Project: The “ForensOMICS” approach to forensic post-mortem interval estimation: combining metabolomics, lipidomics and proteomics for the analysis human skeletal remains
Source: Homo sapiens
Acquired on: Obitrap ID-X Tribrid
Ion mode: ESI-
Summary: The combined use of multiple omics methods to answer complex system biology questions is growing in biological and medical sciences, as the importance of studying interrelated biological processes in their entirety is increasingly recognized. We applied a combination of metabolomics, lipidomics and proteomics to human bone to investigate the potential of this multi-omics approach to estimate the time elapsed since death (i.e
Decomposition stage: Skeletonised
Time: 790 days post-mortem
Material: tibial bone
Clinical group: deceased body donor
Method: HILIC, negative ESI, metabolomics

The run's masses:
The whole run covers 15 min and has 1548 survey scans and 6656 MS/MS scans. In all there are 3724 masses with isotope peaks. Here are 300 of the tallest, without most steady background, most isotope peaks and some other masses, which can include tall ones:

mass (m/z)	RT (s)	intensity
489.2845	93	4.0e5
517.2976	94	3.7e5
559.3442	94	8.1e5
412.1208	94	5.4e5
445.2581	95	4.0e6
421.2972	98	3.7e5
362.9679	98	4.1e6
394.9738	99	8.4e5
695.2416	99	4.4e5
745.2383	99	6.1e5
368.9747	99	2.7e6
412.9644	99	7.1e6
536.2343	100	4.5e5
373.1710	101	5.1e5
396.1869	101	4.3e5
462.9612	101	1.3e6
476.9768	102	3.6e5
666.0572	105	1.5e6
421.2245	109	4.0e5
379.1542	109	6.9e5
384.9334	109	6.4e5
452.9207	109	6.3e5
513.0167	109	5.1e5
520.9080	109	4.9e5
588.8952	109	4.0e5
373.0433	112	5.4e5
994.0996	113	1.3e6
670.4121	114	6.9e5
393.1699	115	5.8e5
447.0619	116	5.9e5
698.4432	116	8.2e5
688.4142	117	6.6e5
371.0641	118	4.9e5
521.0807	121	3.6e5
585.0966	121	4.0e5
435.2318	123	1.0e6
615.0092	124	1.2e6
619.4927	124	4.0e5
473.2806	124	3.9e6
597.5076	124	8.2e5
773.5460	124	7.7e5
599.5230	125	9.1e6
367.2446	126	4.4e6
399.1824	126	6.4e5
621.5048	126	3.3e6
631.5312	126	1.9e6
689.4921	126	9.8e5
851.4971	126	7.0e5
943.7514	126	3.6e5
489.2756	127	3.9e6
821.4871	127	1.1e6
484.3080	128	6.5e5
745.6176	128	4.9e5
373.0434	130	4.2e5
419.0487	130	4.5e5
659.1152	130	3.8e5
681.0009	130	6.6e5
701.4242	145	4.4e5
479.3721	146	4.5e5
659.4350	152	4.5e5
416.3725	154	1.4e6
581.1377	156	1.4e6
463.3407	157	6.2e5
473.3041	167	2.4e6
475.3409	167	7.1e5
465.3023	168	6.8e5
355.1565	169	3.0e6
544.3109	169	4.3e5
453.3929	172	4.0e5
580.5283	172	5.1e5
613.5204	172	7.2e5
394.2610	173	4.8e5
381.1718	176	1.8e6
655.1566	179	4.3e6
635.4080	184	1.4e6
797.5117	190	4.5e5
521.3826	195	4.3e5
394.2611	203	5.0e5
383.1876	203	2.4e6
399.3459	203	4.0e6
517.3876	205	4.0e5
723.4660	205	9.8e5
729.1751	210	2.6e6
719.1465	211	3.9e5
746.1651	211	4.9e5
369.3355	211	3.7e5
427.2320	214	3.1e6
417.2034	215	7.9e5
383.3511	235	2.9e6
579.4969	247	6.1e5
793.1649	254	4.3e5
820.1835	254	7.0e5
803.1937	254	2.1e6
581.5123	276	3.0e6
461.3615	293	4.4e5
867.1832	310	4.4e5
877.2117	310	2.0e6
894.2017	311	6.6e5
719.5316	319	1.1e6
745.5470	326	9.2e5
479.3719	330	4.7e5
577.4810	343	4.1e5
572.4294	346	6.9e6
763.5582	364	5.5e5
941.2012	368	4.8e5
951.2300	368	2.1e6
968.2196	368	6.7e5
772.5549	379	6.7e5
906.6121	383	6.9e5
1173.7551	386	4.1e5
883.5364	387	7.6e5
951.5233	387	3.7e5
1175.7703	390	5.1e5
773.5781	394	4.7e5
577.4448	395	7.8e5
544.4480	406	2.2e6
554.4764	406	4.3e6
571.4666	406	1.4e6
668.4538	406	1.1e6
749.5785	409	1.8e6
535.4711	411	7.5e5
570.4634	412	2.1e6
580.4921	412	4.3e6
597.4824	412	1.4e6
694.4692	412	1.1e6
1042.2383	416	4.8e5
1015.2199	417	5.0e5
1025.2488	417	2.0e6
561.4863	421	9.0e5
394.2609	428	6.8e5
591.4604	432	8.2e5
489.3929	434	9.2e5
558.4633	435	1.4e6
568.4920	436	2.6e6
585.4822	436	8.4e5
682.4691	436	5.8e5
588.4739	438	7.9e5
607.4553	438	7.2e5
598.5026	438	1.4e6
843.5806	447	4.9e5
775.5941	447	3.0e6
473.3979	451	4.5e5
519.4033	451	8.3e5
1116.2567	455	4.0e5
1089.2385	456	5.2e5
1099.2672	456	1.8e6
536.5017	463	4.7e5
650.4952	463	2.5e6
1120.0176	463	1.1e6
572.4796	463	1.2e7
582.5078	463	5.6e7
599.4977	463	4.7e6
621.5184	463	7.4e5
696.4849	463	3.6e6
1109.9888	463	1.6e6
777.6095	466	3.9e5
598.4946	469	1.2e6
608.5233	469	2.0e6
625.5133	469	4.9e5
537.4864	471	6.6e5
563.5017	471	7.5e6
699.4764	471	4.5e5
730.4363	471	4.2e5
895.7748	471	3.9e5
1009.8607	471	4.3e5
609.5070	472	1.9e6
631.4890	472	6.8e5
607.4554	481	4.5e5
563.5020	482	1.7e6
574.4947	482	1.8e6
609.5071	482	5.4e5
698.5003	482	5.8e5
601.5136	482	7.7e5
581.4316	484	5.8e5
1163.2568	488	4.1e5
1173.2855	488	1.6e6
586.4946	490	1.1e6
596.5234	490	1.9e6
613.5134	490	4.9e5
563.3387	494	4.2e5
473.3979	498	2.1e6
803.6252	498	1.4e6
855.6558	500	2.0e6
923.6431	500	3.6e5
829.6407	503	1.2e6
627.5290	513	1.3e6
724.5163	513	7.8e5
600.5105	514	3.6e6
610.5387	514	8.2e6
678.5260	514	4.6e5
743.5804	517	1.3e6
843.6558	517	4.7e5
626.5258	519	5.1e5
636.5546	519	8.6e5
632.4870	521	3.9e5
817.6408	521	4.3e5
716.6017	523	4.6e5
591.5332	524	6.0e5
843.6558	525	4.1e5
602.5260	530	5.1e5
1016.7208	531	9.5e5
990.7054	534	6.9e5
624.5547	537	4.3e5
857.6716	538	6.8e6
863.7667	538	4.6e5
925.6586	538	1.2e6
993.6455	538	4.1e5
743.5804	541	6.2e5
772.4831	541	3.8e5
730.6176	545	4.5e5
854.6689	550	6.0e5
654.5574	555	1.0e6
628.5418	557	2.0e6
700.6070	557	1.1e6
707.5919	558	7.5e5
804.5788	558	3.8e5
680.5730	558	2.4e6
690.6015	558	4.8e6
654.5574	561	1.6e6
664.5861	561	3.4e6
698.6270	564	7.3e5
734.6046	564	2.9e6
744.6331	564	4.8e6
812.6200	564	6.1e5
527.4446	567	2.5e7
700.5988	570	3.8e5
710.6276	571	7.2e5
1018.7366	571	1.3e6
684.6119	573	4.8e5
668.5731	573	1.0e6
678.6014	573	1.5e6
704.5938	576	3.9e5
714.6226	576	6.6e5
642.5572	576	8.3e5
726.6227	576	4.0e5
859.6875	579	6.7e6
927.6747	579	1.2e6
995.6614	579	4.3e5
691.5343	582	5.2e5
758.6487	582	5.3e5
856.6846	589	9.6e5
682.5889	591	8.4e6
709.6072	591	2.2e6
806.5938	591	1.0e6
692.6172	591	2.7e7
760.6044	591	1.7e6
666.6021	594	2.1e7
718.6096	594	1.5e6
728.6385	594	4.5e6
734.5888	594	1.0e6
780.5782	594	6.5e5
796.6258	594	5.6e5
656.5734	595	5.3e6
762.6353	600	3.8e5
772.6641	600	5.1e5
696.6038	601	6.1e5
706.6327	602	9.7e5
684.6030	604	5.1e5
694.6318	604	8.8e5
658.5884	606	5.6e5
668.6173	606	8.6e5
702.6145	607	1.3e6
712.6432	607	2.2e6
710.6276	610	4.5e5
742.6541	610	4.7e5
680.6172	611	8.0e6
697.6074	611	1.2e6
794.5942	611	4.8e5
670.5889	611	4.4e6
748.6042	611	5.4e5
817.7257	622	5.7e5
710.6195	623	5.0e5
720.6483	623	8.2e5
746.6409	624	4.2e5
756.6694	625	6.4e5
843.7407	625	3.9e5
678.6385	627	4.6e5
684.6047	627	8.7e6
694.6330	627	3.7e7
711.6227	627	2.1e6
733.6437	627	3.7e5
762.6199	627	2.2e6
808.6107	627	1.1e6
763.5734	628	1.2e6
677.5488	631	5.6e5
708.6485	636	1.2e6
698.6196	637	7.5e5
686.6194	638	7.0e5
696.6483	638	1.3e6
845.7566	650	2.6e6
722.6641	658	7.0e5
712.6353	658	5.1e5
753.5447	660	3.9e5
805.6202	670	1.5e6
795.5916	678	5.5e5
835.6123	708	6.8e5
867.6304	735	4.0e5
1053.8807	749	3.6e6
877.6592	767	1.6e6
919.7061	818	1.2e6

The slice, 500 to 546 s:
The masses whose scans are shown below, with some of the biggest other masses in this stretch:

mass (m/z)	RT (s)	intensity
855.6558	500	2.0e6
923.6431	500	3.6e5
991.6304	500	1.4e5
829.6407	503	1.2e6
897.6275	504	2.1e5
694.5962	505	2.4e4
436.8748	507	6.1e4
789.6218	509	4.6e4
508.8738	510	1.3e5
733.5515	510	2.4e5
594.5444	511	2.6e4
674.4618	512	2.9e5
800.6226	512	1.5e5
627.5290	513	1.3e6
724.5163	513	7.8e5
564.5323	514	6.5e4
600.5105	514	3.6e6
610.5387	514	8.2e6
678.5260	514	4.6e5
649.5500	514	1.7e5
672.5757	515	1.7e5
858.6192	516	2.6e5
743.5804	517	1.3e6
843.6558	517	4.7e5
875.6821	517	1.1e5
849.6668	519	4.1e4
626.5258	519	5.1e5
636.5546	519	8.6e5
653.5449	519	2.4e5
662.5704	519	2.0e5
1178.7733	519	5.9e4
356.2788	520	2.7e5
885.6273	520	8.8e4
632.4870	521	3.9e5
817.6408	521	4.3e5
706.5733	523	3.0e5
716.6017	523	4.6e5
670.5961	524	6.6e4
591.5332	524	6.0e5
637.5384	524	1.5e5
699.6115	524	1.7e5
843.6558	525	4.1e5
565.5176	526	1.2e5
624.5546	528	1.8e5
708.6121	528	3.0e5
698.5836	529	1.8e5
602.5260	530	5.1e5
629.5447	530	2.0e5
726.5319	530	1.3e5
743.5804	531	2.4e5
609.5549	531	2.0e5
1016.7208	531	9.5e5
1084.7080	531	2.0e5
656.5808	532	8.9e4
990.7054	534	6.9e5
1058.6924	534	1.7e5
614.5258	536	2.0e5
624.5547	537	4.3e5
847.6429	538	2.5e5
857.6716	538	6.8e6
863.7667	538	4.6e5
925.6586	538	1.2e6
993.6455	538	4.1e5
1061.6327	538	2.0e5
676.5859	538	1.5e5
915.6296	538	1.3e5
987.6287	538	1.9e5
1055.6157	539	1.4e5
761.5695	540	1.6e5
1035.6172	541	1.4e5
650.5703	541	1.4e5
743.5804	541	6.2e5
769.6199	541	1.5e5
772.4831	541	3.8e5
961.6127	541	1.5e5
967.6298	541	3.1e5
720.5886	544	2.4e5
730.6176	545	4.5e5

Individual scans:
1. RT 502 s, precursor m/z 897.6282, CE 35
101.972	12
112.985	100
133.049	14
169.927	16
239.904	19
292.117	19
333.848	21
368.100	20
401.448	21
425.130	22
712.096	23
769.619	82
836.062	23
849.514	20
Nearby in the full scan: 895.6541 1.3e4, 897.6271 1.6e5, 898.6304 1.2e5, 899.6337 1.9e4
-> Ion formula probably C47H91N2NaO10P-. This ion alone may not settle the call. Confidence 0.86.
Annotated peaks:
- 112.985 C2H2NaO4-
- 133.049 C5H9O4-

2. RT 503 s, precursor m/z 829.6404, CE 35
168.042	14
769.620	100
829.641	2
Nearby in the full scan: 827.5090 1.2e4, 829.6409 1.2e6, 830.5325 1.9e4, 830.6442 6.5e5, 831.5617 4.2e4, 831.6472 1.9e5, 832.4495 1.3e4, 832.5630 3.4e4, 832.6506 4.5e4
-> Lipid SM 40:2;O2 (C45H89N2O6P, [M+HCOO]-); chains and positions are not fixed. Confidence 0.91.
Annotated peaks:
- 168.042 C4H11NO4P-
- 769.620 C44H86N2O6P- loss of C2H4O2
- 829.641 C46H90N2O8P- (precursor)

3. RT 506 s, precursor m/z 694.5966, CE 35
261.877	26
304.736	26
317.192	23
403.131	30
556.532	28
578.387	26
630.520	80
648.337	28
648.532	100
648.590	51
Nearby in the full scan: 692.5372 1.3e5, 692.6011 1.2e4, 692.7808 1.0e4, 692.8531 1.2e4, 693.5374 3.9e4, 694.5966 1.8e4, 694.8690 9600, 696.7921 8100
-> Ion formula probably C42H80NO6-. Confidence 0.55.
Annotated peaks:
- 556.532 C34H70NO4- loss of C8H10O2
- 648.590 C41H78NO4- loss of CH2O2

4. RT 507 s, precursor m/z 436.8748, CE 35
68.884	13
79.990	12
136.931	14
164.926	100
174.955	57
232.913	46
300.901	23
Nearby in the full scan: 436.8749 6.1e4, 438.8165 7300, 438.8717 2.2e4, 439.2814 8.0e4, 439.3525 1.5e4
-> Likely inorganic or metal-containing ion. Confidence 0.80.

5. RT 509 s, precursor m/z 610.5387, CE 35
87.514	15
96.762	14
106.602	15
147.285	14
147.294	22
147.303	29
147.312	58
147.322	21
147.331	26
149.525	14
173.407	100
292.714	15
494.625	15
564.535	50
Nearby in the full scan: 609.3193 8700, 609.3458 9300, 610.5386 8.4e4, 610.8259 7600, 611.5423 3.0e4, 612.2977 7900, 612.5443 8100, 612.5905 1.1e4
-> Ion formula probably C37H72NO5-. Much of the strong signal is not assigned to this ion.

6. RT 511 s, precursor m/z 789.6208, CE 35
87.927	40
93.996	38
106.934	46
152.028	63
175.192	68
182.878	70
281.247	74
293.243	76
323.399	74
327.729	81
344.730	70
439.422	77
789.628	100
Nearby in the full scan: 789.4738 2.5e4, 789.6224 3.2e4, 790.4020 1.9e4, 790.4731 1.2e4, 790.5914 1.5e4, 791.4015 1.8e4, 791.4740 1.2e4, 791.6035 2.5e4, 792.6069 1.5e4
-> Ion formula C48H85O8-; adduct and structure open. A better scan would help confirm this. Much of the strong signal is not assigned to this ion.

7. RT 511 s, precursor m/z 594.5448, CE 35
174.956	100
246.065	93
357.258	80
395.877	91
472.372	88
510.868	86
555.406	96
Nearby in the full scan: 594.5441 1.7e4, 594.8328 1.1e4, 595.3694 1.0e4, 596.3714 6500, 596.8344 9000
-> Ion formula C37H72NO4-; adduct and structure open. This ion alone may not settle the call. Much of the strong signal is not assigned to this ion.

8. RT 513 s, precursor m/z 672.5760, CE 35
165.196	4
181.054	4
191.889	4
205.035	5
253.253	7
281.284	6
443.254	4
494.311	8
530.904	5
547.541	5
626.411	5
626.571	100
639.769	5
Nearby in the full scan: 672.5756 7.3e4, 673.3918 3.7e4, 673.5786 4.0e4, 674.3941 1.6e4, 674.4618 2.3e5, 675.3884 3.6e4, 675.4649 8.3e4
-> Ion formula C39H78NO7-; adduct and structure open. Confidence 0.99. Class: Sphingolipids.
Annotated peaks:
- 205.035 C7H9O7-
- 253.253 C17H33O-
- 281.284 C19H37O-
- 547.541 C37H71O2- loss of C2H7NO5
- 626.571 C38H76NO5- loss of CH2O2

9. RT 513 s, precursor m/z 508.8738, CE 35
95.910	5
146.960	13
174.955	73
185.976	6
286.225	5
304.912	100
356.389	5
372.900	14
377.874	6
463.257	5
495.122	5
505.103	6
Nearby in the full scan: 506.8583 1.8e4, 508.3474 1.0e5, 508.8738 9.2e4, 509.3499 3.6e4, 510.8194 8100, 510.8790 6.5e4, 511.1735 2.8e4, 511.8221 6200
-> Likely inorganic or metal-containing ion. Confidence 0.80. The spectrum may be mixed.

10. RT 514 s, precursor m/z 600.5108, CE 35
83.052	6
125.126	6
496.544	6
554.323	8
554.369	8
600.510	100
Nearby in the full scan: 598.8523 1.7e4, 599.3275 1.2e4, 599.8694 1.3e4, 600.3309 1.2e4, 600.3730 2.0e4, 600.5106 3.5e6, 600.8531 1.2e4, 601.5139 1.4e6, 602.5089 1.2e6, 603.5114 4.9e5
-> Comes out with scan 5, and together they fit one molecule, C36H71NO3, as [M+HCOO]- there and [M+Cl]- here. The ion is then C36H71ClNO3-.

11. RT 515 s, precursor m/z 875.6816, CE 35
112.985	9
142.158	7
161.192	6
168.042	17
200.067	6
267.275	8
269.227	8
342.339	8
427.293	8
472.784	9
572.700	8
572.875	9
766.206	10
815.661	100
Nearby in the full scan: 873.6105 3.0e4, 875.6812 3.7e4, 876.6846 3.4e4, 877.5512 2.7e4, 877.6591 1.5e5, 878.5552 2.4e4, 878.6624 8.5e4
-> A weak lead: SM 42:1;O3, C47H95N2O7P, [M+HCOO]-. Confidence 0.65.
Annotated peaks:
- 142.158 C9H20N-
- 168.042 C4H11NO4P-
- 200.067 C5H15NO5P-
- 269.227 C20H29-
- 342.339 C21H44NO2-
- 815.661 C46H92N2O7P- loss of C2H4O2

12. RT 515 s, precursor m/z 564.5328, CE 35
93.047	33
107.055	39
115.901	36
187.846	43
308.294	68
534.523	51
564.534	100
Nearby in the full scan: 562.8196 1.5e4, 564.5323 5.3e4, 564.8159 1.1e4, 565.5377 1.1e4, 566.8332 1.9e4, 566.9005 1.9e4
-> Comes out with scan 5, and the two masses fit one molecule, C36H71NO3, as [M+HCOO]- there and [M-H]- here. A weak lead: Cer 36:1;O2, C36H71NO3, [M-H]-.

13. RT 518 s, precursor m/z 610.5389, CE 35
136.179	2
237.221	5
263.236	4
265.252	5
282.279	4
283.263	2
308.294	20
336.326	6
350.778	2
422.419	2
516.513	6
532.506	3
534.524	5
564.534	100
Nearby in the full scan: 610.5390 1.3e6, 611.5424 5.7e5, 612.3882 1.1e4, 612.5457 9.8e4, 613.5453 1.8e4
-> Comes out with scan 12, and together they fit one molecule, C36H71NO3, as [M-H]- there and [M+HCOO]- here. So this ion is probably C37H72NO5-.
Annotated peaks:
- 237.221 C16H29O-
- 263.236 C18H31O-
- 265.252 C18H33O-
- 308.294 C20H38NO-
- 336.326 C22H42NO-
- 516.513 C35H66NO- loss of C2H6O4
- 534.524 C35H68NO2- loss of C2H4O3
- 564.534 C36H70NO3- loss of CH2O2

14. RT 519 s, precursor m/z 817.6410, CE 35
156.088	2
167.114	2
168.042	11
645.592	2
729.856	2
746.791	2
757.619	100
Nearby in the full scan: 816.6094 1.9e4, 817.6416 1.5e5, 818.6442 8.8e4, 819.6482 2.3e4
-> Level 3: SM 39:1;O2 | C44H89N2O6P | [M+HCOO]-. Sum composition; the individual chains are not resolved.
Annotated peaks:
- 168.042 C4H11NO4P-
- 757.619 C43H86N2O6P- loss of C2H4O2

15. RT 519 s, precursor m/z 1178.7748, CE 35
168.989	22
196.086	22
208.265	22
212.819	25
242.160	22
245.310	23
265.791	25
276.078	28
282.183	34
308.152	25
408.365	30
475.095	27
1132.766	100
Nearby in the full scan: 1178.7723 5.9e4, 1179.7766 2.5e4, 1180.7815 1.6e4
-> C61H112NO20-; most likely C60H111NO18 as [M+HCOO]-. No structure assigned. Confidence 0.80. Class: Sphingolipids. A better scan would help confirm this.
Annotated peaks:
- 308.152 C16H22NO5-
- 408.365 C29H46N-
- 1132.766 C60H110NO18- loss of CH2O2
Ranked candidates for C60H111NO18 [M+HCOO]-:
- CCCCCCCCC=CCCCCCCCCCCCCCC(=O)NC(COC1OC(CO)C(OC2OC(CO)C(OC3OC(CO)C(O)C(O)C3O)C(O)C2O)C(O)C1O)C(O)C=CCCCCCCCCCCCCC: 10%
- CCCCCCCC=CCCCCCCCC(=O)NC(COC1OC(CO)C(OC2OC(CO)C(OC3OC(CO)C(O)C(O)C3O)C(O)C2O)C(O)C1O)C(O)C=CCCCCCCCCCCCCCCCCCCCC: 5%
- CCCCCCCCCC=CCCCCCCCC(=O)NC(COC1OC(CO)C(OC2OC(CO)C(OC3OC(CO)C(O)C(O)C3O)C(O)C2O)C(O)C1O)C(O)C=CCCCCCCCCCCCCCCCCCC: 4%
- CCCCCCCCC=CCCCCCCCC(=O)NC(COC1OC(CO)C(OC2OC(CO)C(OC3OC(CO)C(O)C(O)C3O)C(O)C2O)C(O)C1O)C(O)C=CCCCCCCCCCCCCCCCCCCC: 4%
- CCCCCCCCC=CCCCCCCCCCC(=O)NC(COC1OC(CO)C(OC2OC(CO)C(OC3OC(CO)C(O)C(O)C3O)C(O)C2O)C(O)C1O)C(O)C=CCCCCCCCCCCCCCCCCC: 3%
- not listed: 74%

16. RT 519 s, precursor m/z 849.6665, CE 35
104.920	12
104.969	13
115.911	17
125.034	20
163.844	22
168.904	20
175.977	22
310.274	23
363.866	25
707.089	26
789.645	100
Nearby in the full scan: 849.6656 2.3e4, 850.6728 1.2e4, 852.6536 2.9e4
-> Ion formula probably C46H94N2O9P-. A better scan would help confirm this.

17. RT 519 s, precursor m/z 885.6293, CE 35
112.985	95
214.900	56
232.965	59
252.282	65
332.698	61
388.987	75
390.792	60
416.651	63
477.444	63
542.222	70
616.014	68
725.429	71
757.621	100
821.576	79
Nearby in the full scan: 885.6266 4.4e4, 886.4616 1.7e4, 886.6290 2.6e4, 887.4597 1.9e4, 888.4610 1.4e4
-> Appears at about the same time as scan 14, and together they fit one molecule, C44H89N2O6P, as [M+HCOO]- there and [M+HCOO+HCOONa]- here. The ion is then C46H91N2NaO10P-.

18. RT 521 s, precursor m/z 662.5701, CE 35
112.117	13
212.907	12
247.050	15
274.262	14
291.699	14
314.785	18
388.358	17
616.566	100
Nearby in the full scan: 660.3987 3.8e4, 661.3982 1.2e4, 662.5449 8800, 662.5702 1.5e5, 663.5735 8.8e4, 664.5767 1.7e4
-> Ion formula probably C41H76NO5-. Confidence 0.59.
Annotated peaks:
- 388.358 C26H46NO-
- 616.566 C40H74NO3- loss of CH2O2

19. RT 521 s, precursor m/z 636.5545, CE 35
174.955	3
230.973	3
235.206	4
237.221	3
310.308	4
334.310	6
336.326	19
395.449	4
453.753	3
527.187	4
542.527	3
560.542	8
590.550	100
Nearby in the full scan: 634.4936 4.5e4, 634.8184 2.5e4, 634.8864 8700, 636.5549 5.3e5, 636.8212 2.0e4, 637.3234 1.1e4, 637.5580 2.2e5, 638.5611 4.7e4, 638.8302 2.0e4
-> Ion formula C39H74NO5-; adduct and structure open. Confidence 1.00. Class: Fatty Acyls.
Annotated peaks:
- 235.206 C16H27O-
- 334.310 C22H40NO-
- 336.326 C22H42NO-
- 560.542 C37H70NO2- loss of C2H4O3
- 590.550 C38H72NO3- loss of CH2O2

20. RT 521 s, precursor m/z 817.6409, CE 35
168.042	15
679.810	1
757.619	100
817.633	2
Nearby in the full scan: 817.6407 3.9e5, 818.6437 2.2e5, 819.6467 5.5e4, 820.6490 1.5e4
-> Likely the lipid PE-Cer 41:1;O2 (C43H87N2O6P, [M+CH3COO]-). Confidence 0.72.
Annotated peaks:
- 168.042 C4H11NO4P-
- 757.619 C43H86N2O6P- loss of C2H4O2
- 817.633 C45H90N2O8P- (precursor)

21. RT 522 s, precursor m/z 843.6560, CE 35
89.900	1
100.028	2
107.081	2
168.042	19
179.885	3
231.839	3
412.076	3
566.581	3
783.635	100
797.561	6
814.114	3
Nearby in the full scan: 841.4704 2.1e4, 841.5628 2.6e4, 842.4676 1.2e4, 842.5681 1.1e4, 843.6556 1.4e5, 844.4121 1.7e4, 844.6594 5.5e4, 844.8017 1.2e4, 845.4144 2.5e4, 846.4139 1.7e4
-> Level 3: SM 41:2;O2 | C46H91N2O6P | [M+HCOO]-.
Annotated peaks:
- 168.042 C4H11NO4P-
- 783.635 C45H88N2O6P- loss of C2H4O2

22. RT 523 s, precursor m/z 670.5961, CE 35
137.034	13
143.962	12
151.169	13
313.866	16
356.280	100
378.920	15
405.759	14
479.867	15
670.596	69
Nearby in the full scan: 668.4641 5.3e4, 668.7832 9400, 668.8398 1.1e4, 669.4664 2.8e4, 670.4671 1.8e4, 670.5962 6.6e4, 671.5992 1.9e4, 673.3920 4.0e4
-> A weak lead: Cer 40:0;O5, C40H81NO6, [M-H]-. A better scan would help confirm this. Confidence 0.83.
Annotated peaks:
- 356.280 C20H38NO4-
- 670.596 C40H80NO6- (precursor)

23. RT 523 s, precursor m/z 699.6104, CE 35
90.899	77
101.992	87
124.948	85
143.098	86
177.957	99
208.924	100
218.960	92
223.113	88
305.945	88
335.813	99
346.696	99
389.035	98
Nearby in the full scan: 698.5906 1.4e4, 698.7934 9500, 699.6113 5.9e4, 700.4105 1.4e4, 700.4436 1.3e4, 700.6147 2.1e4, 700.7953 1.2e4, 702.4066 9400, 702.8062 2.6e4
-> Likely inorganic or metal-containing ion. Confidence 0.65.

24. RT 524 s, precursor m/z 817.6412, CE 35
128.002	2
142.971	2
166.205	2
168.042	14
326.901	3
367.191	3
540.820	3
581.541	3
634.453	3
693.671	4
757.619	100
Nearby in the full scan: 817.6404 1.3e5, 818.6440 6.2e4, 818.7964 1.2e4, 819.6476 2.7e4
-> SM 39:1;O2, C44H89N2O6P, [M+HCOO]-; sphingomyelin by its class-specific fragments.
Annotated peaks:
- 168.042 C4H11NO4P-
- 757.619 C43H86N2O6P- loss of C2H4O2

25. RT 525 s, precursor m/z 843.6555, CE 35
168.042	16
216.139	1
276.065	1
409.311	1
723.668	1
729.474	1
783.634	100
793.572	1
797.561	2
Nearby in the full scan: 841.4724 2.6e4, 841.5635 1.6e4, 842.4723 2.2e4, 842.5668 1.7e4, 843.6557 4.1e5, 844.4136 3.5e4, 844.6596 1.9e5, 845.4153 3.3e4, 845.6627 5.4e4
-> sphingomyelin; SM 41:2;O2; C46H91N2O6P; [M+HCOO]-. Only the total of carbons and double bonds is known.
Annotated peaks:
- 168.042 C4H11NO4P-
- 783.634 C45H88N2O6P- loss of C2H4O2

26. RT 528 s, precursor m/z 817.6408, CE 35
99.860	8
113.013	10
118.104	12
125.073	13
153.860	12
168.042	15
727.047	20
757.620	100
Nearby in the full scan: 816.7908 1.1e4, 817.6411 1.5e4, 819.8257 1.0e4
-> SM 39:1;O2, C44H89N2O6P, [M+HCOO]-; sphingomyelin by its class-specific fragments.
Annotated peaks:
- 168.042 C4H11NO4P-
- 757.620 C43H86N2O6P- loss of C2H4O2

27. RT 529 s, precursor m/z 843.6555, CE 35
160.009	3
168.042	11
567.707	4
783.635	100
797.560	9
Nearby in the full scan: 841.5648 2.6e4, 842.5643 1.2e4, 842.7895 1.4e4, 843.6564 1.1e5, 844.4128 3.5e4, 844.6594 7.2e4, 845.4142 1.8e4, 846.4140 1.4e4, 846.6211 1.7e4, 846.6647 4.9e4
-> Level 3: SM 41:2;O2 | C46H91N2O6P | [M+HCOO]-.
Annotated peaks:
- 168.042 C4H11NO4P-
- 783.635 C45H88N2O6P- loss of C2H4O2

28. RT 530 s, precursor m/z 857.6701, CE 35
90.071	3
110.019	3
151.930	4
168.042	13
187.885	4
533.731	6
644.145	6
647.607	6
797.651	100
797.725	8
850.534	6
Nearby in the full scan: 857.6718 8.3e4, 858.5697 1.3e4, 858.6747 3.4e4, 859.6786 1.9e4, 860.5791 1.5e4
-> Fragments are those of a sphingomyelin. Mass fits SM 42:2;O2, C47H93N2O6P, as [M+HCOO]-.
Annotated peaks:
- 168.042 C4H11NO4P-
- 797.651 C46H90N2O6P- loss of C2H4O2

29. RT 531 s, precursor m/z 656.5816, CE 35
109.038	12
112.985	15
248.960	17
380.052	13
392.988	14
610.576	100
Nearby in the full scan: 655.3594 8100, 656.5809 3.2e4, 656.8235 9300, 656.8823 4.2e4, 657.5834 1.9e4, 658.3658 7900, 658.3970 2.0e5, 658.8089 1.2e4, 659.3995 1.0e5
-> Ion formula C39H78NO6-; adduct and structure open. Confidence 1.00. Class: Sphingolipids.
Annotated peaks:
- 610.576 C38H76NO4- loss of CH2O2

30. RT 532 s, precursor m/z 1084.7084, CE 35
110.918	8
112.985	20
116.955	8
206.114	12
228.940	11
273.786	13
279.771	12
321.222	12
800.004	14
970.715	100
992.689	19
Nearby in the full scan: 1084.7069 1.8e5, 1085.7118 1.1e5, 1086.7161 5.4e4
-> Ion formula C56H103NNaO17-; adduct and structure open. This ion alone may not settle the call. Confidence 0.97.
Annotated peaks:
- 112.985 C2H2NaO4-
- 206.114 C10H17NNaO2-
- 321.222 C23H29O-

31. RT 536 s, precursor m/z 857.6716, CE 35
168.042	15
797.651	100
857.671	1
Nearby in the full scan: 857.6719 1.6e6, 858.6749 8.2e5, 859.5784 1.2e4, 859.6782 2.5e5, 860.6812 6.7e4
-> Lipid SM 42:2;O2 (C47H93N2O6P, [M+HCOO]-); chains and positions are not fixed. Confidence 1.00.
Annotated peaks:
- 168.042 C4H11NO4P-
- 797.651 C46H90N2O6P- loss of C2H4O2
- 857.671 C48H94N2O8P- (precursor)

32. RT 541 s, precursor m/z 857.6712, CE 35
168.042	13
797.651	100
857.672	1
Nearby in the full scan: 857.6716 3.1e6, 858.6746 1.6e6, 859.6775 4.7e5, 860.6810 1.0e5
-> Lipid SM 42:2;O2 (C47H93N2O6P, [M+HCOO]-); chains and positions are not fixed. Confidence 1.00.
Annotated peaks:
- 168.042 C4H11NO4P-
- 797.651 C46H90N2O6P- loss of C2H4O2
- 857.672 C48H94N2O8P- (precursor)

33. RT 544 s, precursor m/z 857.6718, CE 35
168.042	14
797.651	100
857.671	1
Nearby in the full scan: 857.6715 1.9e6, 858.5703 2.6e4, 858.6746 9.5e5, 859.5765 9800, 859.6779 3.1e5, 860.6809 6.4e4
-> Lipid SM 42:2;O2 (C47H93N2O6P, [M+HCOO]-); chains and positions are not fixed. Confidence 1.00.
Annotated peaks:
- 168.042 C4H11NO4P-
- 797.651 C46H90N2O6P- loss of C2H4O2
- 857.671 C48H94N2O8P- (precursor)

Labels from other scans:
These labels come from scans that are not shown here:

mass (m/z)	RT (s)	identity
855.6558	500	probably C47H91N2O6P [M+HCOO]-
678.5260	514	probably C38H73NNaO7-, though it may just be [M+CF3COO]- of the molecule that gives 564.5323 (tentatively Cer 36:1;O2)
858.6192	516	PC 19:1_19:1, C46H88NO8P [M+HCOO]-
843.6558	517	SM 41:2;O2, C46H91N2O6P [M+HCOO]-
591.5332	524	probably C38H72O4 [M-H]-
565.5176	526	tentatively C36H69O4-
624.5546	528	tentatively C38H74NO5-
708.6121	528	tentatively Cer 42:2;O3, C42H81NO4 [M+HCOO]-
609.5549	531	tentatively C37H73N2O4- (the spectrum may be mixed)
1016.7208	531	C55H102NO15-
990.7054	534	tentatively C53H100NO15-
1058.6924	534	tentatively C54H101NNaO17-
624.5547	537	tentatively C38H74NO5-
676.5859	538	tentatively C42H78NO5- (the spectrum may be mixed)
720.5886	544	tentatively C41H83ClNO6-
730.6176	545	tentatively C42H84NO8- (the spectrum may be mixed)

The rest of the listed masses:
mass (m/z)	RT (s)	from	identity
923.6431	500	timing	probably [M+HCOO+HCOONa]- of the molecule that gives 855.6558 (C47H91N2O6P)
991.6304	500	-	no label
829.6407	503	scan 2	SM 40:2;O2, C45H89N2O6P [M+HCOO]-
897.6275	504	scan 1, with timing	probably [M+HCOO+HCOONa]- of the molecule that gives 829.6407 (SM 40:2;O2)
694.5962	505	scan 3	tentatively C42H80NO6-
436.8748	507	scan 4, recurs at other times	probably an inorganic or metal-containing ion (perhaps background, or a peak's tail)
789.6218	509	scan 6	probably C48H85O8- (the spectrum may be mixed)
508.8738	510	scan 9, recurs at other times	probably an inorganic or metal-containing ion (perhaps background, or a peak's tail)
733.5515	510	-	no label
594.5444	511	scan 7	probably C37H72NO4- (the spectrum may be mixed)
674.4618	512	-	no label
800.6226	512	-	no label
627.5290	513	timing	probably [M+NO3]- of the molecule that gives 564.5323 (tentatively Cer 36:1;O2)
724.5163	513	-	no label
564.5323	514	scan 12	tentatively Cer 36:1;O2, C36H71NO3 [M-H]-
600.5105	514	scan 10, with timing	probably [M+Cl]- of the molecule that gives 564.5323 (tentatively Cer 36:1;O2)
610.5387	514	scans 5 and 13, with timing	probably [M+HCOO]- of the molecule that gives 564.5323 (tentatively Cer 36:1;O2)
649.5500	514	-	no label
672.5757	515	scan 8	C39H78NO7-
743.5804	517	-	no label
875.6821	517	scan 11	tentatively SM 42:1;O3, C47H95N2O7P [M+HCOO]-
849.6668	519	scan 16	tentatively C46H94N2O9P-
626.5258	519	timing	probably [M+Cl]- of the molecule that gives 636.5546 (C38H73NO3)
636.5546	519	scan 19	C39H74NO5-, which with 626.5258 and 653.5449 fits [M+HCOO]- of C38H73NO3
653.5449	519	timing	probably [M+NO3]- of the molecule that gives 636.5546 (C38H73NO3)
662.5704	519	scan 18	tentatively C41H76NO5-
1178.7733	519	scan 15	probably C60H111NO18 [M+HCOO]-
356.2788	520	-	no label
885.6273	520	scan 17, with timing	probably [M+HCOO+HCOONa]- of the molecule that gives 817.6408 (SM 39:1;O2)
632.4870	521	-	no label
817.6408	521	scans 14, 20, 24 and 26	SM 39:1;O2, C44H89N2O6P [M+HCOO]-
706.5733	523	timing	probably [M+Cl]- of the molecule that gives 670.5961 (tentatively Cer 40:0;O5)
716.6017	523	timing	probably [M+HCOO]- of the molecule that gives 670.5961 (tentatively Cer 40:0;O5)
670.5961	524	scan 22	tentatively Cer 40:0;O5, C40H81NO6 [M-H]-
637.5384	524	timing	probably [M+HCOO]- of the molecule that gives 591.5332 (C38H72O4)
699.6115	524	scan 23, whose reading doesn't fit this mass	no label
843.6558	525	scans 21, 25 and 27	SM 41:2;O2, C46H91N2O6P [M+HCOO]-
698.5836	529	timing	probably [M+Cl]- of the molecule that gives 708.6121 (tentatively Cer 42:2;O3)
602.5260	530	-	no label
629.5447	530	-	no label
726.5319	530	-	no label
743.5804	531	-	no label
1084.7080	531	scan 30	probably C56H103NNaO17-
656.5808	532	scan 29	C39H78NO6-
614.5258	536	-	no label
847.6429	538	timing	probably [M+Cl]- of the molecule that gives 857.6716 (SM 42:2;O2)
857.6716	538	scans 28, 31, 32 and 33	SM 42:2;O2, C47H93N2O6P [M+HCOO]-
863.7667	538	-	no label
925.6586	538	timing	probably [M+HCOO+HCOONa]- of the molecule that gives 857.6716 (SM 42:2;O2)
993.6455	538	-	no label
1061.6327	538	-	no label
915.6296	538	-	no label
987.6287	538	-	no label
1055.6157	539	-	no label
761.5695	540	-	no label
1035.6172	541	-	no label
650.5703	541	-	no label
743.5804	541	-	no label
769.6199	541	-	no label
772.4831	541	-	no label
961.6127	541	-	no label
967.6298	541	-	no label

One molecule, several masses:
- At 500 s, 2 masses probably come from one molecule, C47H91N2O6P: 855.6558 [M+HCOO]- and 923.6431 [M+HCOO+HCOONa]-.
- At 503 s, 2 masses probably come from one molecule, SM 40:2;O2 (C45H89N2O6P): 829.6407 [M+HCOO]- and 897.6275 [M+HCOO+HCOONa]-.
- At 514 s, 4 masses probably come from one molecule, tentatively Cer 36:1;O2 (C36H71NO3): 564.5323 [M-H]-, 610.5387 [M+HCOO]-, 600.5105 [M+Cl]- and 627.5290 [M+NO3]-.
- At 519 s, 3 masses probably come from one molecule, C38H73NO3: 636.5546 [M+HCOO]-, 626.5258 [M+Cl]- and 653.5449 [M+NO3]-.
- At 521 s, 2 masses probably come from one molecule, SM 39:1;O2 (C44H89N2O6P): 817.6408 [M+HCOO]- and 885.6273 [M+HCOO+HCOONa]-.
- At 524 s, 3 masses probably come from one molecule, tentatively Cer 40:0;O5 (C40H81NO6): 670.5961 [M-H]-, 716.6017 [M+HCOO]- and 706.5733 [M+Cl]-.
- At 524 s, 2 masses probably come from one molecule, C38H72O4: 591.5332 [M-H]- and 637.5384 [M+HCOO]-.
- At 528 s, 2 masses probably come from one molecule, tentatively Cer 42:2;O3 (C42H81NO4): 708.6121 [M+HCOO]- and 698.5836 [M+Cl]-.
- At 538 s, 3 masses probably come from one molecule, SM 42:2;O2 (C47H93N2O6P): 857.6716 [M+HCOO]-, 847.6429 [M+Cl]- and 925.6586 [M+HCOO+HCOONa]-.